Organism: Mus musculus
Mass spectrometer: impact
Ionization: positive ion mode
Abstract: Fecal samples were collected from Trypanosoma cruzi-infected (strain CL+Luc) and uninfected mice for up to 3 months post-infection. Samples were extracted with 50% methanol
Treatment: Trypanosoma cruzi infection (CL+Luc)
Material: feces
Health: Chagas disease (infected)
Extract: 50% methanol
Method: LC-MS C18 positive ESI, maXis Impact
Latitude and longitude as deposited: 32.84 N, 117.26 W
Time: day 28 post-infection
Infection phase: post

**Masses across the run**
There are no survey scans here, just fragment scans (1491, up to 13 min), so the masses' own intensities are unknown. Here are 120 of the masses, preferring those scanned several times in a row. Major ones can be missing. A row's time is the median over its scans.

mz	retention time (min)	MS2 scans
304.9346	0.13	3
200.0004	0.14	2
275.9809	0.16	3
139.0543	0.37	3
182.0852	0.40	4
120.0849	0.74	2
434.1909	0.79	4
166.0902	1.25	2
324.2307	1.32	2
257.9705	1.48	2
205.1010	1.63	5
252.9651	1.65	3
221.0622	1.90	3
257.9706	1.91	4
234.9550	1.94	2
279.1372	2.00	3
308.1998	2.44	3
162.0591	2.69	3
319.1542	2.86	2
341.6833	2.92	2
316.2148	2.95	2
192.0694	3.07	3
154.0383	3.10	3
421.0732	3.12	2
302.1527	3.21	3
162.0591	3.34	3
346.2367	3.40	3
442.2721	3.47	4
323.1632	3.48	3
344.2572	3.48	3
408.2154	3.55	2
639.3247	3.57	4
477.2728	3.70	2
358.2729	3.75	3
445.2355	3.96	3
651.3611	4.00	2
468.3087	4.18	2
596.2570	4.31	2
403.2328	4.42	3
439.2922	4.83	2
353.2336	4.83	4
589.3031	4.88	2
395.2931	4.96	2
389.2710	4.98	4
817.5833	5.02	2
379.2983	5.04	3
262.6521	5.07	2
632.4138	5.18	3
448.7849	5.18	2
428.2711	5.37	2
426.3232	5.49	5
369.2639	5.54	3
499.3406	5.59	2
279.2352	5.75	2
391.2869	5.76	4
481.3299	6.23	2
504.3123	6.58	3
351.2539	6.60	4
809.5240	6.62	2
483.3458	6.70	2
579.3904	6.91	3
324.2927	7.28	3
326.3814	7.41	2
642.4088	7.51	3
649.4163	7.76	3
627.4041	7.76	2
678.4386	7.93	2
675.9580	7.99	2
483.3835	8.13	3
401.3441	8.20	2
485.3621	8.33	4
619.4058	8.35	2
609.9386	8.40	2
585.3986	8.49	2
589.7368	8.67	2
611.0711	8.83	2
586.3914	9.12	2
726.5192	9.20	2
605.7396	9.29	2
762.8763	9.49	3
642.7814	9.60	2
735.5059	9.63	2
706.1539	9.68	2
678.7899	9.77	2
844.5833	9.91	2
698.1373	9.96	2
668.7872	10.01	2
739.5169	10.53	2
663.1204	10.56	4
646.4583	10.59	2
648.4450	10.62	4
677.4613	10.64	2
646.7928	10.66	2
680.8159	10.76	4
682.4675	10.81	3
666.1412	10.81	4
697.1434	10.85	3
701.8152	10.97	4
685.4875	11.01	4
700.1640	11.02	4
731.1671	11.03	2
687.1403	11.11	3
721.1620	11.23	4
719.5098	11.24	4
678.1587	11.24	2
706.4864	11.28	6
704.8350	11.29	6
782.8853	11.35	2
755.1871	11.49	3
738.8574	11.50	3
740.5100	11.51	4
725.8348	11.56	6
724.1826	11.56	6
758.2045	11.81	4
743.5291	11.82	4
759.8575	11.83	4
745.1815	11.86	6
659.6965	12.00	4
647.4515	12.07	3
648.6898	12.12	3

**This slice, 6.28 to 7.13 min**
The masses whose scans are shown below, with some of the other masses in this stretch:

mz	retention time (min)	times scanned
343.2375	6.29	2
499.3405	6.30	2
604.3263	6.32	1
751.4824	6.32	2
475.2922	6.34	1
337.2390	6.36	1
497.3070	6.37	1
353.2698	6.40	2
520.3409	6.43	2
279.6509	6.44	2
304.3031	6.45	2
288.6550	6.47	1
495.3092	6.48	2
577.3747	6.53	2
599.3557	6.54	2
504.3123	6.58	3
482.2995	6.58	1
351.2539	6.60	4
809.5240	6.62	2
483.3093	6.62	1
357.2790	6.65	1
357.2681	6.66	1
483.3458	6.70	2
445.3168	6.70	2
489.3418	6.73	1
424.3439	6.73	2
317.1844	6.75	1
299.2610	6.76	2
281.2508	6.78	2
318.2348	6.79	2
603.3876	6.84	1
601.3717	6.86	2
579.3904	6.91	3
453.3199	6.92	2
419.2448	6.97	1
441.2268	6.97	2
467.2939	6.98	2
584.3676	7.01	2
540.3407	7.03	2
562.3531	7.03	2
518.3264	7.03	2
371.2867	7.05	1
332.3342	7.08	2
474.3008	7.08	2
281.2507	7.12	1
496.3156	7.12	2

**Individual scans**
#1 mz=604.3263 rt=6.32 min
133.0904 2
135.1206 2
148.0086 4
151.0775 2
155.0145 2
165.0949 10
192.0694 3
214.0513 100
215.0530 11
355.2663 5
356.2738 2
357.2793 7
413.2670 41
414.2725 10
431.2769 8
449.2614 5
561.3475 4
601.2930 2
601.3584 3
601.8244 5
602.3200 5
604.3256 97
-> Likely formula C34H47NO7 ([M+Na]+, ion C34H47NNaO7+). Confidence 0.88. Class: Steroids and steroid derivatives. Another ion of the same compound would help confirm this.
Peaks: 214.0513 = C12H8NO3+; 449.2614 = C25H37O7+; 604.3256 = precursor

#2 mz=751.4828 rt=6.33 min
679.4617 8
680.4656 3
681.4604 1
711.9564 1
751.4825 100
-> Tentative composition C36H72NaO14+. Another ion of the same compound would help confirm this. Confidence 0.78.

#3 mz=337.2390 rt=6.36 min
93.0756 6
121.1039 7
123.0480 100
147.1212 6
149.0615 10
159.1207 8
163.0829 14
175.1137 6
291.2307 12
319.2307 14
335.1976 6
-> Tentative composition C20H33O4+. Much of the strong signal is not assigned to this ion.

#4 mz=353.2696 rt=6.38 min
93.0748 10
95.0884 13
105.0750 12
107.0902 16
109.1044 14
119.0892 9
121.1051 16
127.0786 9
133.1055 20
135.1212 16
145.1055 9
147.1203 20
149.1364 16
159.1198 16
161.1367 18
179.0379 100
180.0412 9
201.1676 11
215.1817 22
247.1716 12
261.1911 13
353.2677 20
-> Tentative composition C21H37O4+. This scan alone may not settle the call. Much of the strong signal is not assigned to this ion.

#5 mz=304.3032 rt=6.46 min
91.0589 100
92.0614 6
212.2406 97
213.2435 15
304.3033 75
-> Ion formula C21H38N+; adduct and structure open. This scan alone may not settle the call.

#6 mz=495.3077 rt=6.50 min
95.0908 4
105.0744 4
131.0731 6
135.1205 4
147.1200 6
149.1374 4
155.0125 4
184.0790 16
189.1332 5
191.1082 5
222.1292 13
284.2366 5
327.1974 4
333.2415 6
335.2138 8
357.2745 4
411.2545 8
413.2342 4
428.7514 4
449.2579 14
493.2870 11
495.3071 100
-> Tentative composition C29H40N3O4+. What was isolated is the M+1 isotope of that ion. Confidence 0.80.

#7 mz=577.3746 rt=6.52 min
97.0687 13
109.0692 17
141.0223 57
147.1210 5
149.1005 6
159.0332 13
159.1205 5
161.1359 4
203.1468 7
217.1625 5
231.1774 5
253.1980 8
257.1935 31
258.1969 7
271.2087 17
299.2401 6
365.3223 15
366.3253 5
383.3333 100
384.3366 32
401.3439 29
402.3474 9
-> Likely formula C33H52O8 ([M+H]+, ion C33H53O8+). Confidence 0.87. Class: Steroids and steroid derivatives.
Peaks: 217.1625 = C15H21O+; 231.1774 = C16H23O+; 253.1980 = C19H25+; 257.1935 = C18H25O+; 271.2087 = C19H27O+; 299.2401 = C21H31O+; 365.3223 = C27H41+; 383.3333 = C27H43O+; 401.3439 = C27H45O2+

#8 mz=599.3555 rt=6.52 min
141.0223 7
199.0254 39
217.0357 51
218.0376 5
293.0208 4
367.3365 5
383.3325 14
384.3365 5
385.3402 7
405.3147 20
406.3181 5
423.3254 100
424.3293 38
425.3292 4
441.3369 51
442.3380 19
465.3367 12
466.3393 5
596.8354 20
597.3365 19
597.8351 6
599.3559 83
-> Elutes with scan 7, and together they fit one molecule, C33H52O8, as [M+H]+ there and [M+Na]+ here. So this ion is probably C33H52NaO8+.
Peaks: 199.0254 = C8H7O6+; 423.3254 = C27H44NaO2+; 599.3559 = precursor

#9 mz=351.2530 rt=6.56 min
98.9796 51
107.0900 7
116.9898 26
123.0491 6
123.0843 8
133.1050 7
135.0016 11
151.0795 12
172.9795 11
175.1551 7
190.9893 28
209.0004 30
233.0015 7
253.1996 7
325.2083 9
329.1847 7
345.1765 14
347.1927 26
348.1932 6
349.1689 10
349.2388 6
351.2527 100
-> Tentative composition C19H36NaO4+. Another ion of the same compound would help confirm this. Much of the strong signal is not assigned to this ion.

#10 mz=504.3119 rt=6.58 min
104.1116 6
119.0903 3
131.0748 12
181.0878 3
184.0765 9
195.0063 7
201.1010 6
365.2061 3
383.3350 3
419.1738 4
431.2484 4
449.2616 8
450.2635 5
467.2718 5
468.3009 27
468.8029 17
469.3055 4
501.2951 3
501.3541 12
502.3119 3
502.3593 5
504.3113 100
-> Tentative composition C25H47NO7P+. May be an in-source fragment.

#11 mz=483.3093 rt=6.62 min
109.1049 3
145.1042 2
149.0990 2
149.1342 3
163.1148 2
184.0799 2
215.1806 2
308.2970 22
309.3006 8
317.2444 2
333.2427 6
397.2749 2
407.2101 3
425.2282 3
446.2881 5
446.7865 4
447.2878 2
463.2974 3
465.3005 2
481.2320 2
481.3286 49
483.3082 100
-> Tentative composition C28H44NaO5+. Another ion of the same compound would help confirm this.

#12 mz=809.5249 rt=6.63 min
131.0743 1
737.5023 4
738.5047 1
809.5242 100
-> Likely formula C39H78O15 ([M+Na]+, ion C39H78NaO15+). Another ion of the same compound would help confirm this. Confidence 0.71.

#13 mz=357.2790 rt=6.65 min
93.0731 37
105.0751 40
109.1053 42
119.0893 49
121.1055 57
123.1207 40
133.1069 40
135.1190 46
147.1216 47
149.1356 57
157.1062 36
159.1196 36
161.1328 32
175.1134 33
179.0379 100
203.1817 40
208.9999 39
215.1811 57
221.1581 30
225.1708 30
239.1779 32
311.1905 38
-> Tentative composition C24H37O2+.

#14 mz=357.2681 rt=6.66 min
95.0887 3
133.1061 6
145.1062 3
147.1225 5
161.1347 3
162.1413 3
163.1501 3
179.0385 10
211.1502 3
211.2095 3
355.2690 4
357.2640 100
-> Precursor loses C6H10O4 to 211.2095.

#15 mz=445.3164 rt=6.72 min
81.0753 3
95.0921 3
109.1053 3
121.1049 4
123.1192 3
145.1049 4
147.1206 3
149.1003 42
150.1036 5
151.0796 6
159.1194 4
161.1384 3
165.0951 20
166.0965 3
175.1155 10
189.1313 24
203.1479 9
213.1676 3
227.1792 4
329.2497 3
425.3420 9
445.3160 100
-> Not annotated.

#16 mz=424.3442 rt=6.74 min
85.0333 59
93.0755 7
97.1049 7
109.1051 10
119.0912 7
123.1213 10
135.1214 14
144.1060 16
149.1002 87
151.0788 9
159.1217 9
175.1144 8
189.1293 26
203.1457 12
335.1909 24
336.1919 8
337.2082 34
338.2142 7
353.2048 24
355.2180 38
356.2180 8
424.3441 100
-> Tentative composition C25H46NO4+. This scan alone may not settle the call. Much of the strong signal is not assigned to this ion.

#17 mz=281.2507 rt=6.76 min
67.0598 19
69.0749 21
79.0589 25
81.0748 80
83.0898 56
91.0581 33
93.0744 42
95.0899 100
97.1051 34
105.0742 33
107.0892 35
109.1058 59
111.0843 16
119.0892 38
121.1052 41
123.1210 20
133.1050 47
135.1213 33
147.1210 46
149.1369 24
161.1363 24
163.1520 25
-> Ion formula C18H33O2+; adduct and structure open. Much of the strong signal is not assigned to this ion.

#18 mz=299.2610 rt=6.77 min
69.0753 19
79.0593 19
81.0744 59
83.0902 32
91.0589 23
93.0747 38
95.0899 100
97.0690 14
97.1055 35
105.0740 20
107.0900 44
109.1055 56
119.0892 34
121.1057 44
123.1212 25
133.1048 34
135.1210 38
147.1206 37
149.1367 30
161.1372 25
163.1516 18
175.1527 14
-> Ion formula C18H35O3+; adduct and structure open. This scan alone may not settle the call. Much of the strong signal is not assigned to this ion.

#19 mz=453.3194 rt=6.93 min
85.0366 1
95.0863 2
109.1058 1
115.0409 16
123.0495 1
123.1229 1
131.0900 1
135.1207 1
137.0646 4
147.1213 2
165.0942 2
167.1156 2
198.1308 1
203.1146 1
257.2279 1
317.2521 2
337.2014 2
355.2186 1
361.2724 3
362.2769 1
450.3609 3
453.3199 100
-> Likely formula C24H46O6 ([M+Na]+, ion C24H46NaO6+). This scan alone may not settle the call. Confidence 0.86.
Peaks: 95.0863 = C7H11+; 115.0409 = C5H7O3+; 317.2521 = C21H33O2+; 337.2014 = C17H30NaO5+; 453.3199 = precursor

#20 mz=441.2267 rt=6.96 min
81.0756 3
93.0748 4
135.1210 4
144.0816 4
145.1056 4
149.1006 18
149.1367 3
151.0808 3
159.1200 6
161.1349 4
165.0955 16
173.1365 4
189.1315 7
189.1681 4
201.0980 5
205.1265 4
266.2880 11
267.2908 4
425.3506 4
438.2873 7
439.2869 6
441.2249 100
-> Tentative composition C24H34NaO6+. This scan alone may not settle the call.

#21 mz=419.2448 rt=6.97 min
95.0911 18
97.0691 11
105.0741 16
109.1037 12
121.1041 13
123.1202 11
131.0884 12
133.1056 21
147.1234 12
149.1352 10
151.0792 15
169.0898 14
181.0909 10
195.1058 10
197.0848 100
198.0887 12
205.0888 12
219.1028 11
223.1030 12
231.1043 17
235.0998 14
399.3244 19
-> Tentative composition C24H35O6+. This scan alone may not settle the call. Much of the strong signal is not assigned to this ion.

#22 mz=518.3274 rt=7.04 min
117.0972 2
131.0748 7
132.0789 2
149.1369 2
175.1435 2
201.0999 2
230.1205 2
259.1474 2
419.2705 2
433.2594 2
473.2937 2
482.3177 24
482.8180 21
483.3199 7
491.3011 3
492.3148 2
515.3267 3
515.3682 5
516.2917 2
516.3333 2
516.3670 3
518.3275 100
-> Tentative composition C26H49NO7P+. This scan alone may not settle the call.

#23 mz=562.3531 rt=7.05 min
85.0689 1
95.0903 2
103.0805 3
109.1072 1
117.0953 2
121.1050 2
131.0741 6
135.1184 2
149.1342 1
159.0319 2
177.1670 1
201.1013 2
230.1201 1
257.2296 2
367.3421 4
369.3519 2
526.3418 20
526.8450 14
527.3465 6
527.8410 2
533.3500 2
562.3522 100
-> Not annotated.

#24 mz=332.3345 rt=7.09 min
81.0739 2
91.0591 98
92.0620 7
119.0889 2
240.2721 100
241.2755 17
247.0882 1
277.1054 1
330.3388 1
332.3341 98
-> [M]+ of C23H42N: Benzyl-dimethyl-tetradecylammonium, CCCCCCCCCCCCCC[N+](C)(C)Cc1ccccc1, or an isomer much like it.

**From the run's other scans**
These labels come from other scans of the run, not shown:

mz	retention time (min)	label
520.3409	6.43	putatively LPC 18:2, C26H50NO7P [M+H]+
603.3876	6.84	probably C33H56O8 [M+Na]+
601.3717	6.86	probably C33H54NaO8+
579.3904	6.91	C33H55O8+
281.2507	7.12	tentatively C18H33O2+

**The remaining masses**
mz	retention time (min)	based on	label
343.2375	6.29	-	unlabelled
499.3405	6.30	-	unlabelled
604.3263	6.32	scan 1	probably C34H47NO7 [M+Na]+
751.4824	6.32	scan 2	tentatively C36H72NaO14+
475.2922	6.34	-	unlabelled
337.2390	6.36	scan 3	tentatively C20H33O4+ (the spectrum may be mixed)
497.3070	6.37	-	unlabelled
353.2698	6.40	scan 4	tentatively C21H37O4+ (the spectrum may be mixed)
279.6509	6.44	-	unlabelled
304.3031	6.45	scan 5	probably C21H38N+
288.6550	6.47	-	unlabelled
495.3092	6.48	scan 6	perhaps an isotope peak of C29H40N3O4+
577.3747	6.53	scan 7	probably C33H52O8 [M+H]+
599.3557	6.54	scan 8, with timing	probably [M+Na]+ of the molecule that gives 577.3747 (C33H52O8)
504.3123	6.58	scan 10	tentatively C25H47NO7P+
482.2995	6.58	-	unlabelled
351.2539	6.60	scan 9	tentatively C19H36NaO4+ (the spectrum may be mixed)
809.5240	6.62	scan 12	probably C39H78O15 [M+Na]+
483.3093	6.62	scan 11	tentatively C28H44NaO5+
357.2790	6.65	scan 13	tentatively C24H37O2+
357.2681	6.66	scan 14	unlabelled
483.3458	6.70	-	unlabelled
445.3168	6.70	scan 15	unlabelled
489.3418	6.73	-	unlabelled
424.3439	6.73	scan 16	tentatively C25H46NO4+ (the spectrum may be mixed)
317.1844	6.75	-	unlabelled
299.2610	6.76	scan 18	probably C18H35O3+ (the spectrum may be mixed)
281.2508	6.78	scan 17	probably C18H33O2+ (the spectrum may be mixed)
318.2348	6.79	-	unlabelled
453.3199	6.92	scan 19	probably C24H46O6 [M+Na]+
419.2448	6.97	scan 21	tentatively C24H35O6+ (the spectrum may be mixed)
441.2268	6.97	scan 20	tentatively C24H34NaO6+
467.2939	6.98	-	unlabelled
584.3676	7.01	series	likely an ethoxylated polymer, in a series 44.026 Da apart in neutral mass
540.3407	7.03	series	likely an ethoxylated polymer, in a series 44.026 Da apart in neutral mass
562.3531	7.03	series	likely an ethoxylated polymer, in a series 44.026 Da apart in neutral mass
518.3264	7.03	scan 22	tentatively C26H49NO7P+, in a PEG-type series, so probably a contaminant
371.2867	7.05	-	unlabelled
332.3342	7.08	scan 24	likely Benzyl-dimethyl-tetradecylammonium or an isomer, C23H42N [M]+, usually a lab contaminant
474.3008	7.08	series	likely an ethoxylated polymer, in a series 44.026 Da apart in neutral mass
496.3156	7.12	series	likely an ethoxylated polymer, in a series 44.026 Da apart in neutral mass

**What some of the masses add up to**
- At 6.53 min, 2 masses probably come from one molecule, C33H52O8: 577.3747 [M+H]+ and 599.3557 [M+Na]+.